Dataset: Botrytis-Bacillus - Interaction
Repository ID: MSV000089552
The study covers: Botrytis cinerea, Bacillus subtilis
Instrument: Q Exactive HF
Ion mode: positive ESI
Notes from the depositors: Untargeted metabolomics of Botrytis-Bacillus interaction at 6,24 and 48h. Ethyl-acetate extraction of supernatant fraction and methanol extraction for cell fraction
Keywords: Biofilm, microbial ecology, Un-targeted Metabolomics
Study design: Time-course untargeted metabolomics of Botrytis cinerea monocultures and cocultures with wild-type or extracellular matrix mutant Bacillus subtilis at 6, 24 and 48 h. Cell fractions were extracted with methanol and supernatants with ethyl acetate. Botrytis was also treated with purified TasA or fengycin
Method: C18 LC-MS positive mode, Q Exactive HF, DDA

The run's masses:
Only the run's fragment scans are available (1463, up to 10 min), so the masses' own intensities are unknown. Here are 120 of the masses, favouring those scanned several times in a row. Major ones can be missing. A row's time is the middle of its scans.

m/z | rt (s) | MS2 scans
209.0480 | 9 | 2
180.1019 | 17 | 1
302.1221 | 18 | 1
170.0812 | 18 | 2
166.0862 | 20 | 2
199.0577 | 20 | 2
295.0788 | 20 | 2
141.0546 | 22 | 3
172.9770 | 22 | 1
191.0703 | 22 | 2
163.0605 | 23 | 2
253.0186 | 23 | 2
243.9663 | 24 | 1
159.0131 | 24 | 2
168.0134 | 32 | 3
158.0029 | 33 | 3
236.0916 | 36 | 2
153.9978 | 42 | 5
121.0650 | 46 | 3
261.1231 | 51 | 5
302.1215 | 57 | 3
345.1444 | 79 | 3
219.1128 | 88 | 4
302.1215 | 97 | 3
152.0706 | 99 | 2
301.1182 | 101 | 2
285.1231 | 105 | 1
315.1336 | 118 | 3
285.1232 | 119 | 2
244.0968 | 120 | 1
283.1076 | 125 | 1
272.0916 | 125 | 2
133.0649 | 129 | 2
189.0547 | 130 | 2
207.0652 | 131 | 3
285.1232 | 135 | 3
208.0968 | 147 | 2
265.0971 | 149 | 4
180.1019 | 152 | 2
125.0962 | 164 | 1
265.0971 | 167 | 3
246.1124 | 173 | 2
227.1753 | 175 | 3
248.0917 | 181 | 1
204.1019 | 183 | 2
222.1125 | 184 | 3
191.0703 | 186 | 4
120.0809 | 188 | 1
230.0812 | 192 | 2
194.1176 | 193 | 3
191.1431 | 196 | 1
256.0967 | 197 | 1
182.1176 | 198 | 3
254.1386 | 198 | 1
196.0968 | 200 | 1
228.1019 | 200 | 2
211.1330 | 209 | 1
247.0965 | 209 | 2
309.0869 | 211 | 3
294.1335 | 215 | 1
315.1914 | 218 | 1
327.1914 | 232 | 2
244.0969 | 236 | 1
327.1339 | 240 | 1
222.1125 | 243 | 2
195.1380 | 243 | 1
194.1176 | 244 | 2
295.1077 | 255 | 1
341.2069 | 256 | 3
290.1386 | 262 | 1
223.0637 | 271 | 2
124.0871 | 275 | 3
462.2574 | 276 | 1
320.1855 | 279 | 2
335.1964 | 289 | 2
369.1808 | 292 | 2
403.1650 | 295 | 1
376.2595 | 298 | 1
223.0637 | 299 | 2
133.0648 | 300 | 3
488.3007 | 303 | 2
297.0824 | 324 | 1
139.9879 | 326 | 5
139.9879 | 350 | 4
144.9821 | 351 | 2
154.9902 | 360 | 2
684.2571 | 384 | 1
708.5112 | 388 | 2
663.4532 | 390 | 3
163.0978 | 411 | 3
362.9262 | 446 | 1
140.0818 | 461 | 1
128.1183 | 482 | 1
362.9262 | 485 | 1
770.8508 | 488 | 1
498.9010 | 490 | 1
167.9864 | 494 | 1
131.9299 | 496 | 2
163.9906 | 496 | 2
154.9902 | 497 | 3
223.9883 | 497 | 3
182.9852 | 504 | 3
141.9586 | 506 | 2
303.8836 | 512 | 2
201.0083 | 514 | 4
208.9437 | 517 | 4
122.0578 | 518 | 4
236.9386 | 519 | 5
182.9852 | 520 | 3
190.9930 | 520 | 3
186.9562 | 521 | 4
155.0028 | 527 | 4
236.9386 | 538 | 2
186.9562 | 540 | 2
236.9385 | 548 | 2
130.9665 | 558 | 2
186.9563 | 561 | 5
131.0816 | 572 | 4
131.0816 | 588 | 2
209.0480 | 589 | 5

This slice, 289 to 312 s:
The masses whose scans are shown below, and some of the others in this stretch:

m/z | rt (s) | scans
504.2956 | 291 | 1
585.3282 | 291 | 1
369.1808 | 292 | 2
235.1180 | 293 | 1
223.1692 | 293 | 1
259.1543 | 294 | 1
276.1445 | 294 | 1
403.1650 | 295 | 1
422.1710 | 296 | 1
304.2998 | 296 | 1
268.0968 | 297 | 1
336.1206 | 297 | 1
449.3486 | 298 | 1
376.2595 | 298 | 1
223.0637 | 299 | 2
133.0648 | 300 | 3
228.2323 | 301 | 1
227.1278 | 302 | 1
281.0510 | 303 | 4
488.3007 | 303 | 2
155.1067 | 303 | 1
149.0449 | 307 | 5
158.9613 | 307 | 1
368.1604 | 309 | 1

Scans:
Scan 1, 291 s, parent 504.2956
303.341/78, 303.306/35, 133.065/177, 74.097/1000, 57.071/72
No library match. Candidate ion formulas, none certain: C28H42NO7+ 0.49. Fragments with one fitting formula: 74.097 C4H12N+.

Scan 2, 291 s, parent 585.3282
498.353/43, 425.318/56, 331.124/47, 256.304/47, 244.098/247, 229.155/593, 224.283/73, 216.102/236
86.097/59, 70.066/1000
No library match. Candidate ion formulas, none certain: C31H45N4O7+ 0.12. Fragments with one fitting formula: 86.097 C5H12N+, 70.066 C4H8N+. Often a marker: 70.066 (proline immonium); isomers are possible.

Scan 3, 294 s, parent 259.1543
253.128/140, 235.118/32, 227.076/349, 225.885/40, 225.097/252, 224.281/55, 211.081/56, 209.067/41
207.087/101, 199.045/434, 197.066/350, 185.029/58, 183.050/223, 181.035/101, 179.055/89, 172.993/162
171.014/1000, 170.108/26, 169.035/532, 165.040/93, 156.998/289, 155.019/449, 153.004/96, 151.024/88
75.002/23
Best ion formula, uncertain: C13H23O5+. This ion alone may not settle the call. Some main peaks are unassigned, so the spectrum may be mixed.

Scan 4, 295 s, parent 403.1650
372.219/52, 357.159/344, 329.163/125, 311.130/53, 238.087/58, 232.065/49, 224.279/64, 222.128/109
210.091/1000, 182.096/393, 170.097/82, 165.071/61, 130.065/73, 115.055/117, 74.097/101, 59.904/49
Ion C24H23N2O4+, likely [M+H]+ of C24H22N2O4; structure open.
Assigned peaks:
- m/z 238.087 C15H12NO2+
- m/z 222.128 C16H16N+
- m/z 210.091 C14H12NO+
- m/z 182.096 C13H12N+
- m/z 170.097 C12H12N+
- m/z 130.065 C9H8N+
- m/z 115.055 C9H7+
- m/z 74.097 C4H12N+

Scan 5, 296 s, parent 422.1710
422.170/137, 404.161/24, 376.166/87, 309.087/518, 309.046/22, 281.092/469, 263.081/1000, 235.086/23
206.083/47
Ion C23H24N3O5+, likely [M+H]+ of C23H23N3O5; structure open.
Ranked candidates for C23H23N3O5 [M+H]+:
- 0.11 CC(C)CC(NC(=O)c1cc2c([nH]c3ccccc32)c(-c2ccc(CO)o2)n1)C(=O)O (in silico)
- 0.08 CCC(C)C(NC(=O)c1cc2c([nH]c3ccccc32)c(-c2ccc(CO)o2)n1)C(=O)O (in silico)
- 0.81 none of these
Assigned peaks:
- m/z 422.170 C23H24N3O5+ (precursor)
- m/z 376.166 C22H22N3O3+ (CH2O2 lost)
- m/z 309.087 C17H13N2O4+
- m/z 281.092 C16H13N2O3+
- m/z 263.081 C16H11N2O2+

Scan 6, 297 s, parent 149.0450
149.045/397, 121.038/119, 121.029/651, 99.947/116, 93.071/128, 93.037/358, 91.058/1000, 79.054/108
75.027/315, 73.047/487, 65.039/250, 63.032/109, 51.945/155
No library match. No formula scored well. Fragments with one fitting formula: 79.054 C6H7+.

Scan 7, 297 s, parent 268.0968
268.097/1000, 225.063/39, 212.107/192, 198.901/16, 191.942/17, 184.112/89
Composition C16H14NO3+; not identified further.
Assigned peaks:
- m/z 268.097 C16H14NO3+ (precursor)
- m/z 212.107 C14H14NO+ (C2O2 lost)
- m/z 184.112 C13H14N+ (C3O3 lost)

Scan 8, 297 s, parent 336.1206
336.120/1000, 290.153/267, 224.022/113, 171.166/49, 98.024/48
Composition C18H19NNaO4+; not identified further. This ion alone may not settle the call.

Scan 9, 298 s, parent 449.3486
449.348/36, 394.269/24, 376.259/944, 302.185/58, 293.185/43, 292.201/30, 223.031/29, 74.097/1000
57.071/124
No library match. Candidate ion formulas, none certain: C25H45N4O3+ 0.39. Fragments with one fitting formula: 74.097 C4H12N+.

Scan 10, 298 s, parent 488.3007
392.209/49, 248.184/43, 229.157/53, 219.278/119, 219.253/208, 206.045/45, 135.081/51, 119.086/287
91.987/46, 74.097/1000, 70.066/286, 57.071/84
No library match. Candidate ion formulas, none certain: C28H42NO6+ 0.70. If C28H42NO6+: assigned ions: 392.209 C21H30NO6+, 206.045 C10H8NO4+, 135.081 C9H11O+, 119.086 C9H11+, 57.071 C4H9+.

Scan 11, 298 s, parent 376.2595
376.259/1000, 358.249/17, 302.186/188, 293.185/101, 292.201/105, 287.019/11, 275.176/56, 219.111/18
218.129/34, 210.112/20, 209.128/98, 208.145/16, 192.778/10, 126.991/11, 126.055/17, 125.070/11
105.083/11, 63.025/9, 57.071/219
Likely CC(C)(C)C(=O)Nc1cc(NC(=O)C(C)(C)C)cc(NC(=O)C(C)(C)C)c1 (C21H33N3O3, [M+H]+).
Ranked candidates for C21H33N3O3 [M+H]+:
- 0.75 CC(C)(C)C(=O)Nc1cc(NC(=O)C(C)(C)C)cc(NC(=O)C(C)(C)C)c1
- 0.25 none of these
Assigned peaks:
- m/z 376.259 C21H34N3O3+ (precursor)
- m/z 358.249 C21H32N3O2+ (H2O lost)
- m/z 302.186 C17H24N3O2+ (C4H10O lost)
- m/z 275.176 C16H23N2O2+ from *c1cc(NC(=O)C(C)(C)C)cc(NC(=O)C(C)(C)C)c1
- m/z 218.129 C12H16N3O+
- m/z 210.112 C11H16NO3+
- m/z 209.128 C11H17N2O2+
- m/z 208.145 C11H18N3O+
- m/z 126.055 C6H8NO2+
- m/z 125.070 C6H9N2O+
- m/z 57.071 C4H9+ from *C(C)(C)C

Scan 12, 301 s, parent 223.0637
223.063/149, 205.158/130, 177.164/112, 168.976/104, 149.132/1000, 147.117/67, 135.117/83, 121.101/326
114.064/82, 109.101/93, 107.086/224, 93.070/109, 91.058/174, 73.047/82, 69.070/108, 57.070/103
Likely metal adduct ion. A better scan would help confirm this.

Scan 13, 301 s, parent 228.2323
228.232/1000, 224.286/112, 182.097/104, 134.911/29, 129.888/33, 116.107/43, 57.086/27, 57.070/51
Best ion formula, uncertain: C14H30NO+.

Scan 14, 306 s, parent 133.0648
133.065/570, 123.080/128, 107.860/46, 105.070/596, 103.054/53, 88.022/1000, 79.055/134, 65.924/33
Composition C9H9O+; not identified further.

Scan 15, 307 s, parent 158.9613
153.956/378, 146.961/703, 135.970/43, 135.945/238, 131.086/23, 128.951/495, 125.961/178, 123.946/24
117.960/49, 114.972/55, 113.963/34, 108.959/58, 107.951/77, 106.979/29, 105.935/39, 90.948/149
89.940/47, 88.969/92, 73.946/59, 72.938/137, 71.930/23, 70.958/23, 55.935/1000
Likely salt cluster ion.

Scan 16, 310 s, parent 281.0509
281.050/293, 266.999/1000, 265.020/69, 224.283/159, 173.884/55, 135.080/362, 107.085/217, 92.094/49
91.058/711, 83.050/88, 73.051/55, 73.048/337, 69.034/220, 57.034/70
Likely siloxane background ion.

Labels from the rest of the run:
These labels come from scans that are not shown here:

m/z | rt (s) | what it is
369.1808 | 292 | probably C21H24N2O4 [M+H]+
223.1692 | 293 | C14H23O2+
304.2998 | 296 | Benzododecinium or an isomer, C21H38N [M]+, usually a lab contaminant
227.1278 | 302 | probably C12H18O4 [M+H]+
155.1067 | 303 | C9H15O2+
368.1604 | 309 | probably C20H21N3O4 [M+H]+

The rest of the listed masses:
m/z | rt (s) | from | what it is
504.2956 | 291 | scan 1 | unknown
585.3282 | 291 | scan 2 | unknown
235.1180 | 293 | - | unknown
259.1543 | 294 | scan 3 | tentatively C13H23O5+ (the spectrum may be mixed)
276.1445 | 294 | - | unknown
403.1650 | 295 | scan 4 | probably C24H22N2O4 [M+H]+
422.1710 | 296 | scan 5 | probably C23H23N3O5 [M+H]+
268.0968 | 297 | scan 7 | C16H14NO3+
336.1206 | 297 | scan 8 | probably C18H19NNaO4+
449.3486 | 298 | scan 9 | unknown
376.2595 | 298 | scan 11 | likely CC(C)(C)C(=O)Nc1cc(NC(=O)C(C)(C)C)cc(NC(=O)C(C)(C)C)c1, C21H33N3O3 [M+H]+, usually a lab contaminant
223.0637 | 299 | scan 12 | probably a metal adduct ion
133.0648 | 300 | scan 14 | probably C9H9O+
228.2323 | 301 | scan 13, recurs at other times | tentatively C14H30NO+ (perhaps background, or a peak's tail)
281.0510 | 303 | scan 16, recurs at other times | probably a siloxane background ion (perhaps background, or a peak's tail)
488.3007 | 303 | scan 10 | unknown
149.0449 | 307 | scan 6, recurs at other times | unknown (perhaps background, or a peak's tail)
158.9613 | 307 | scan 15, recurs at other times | probably a salt cluster ion (perhaps background, or a peak's tail)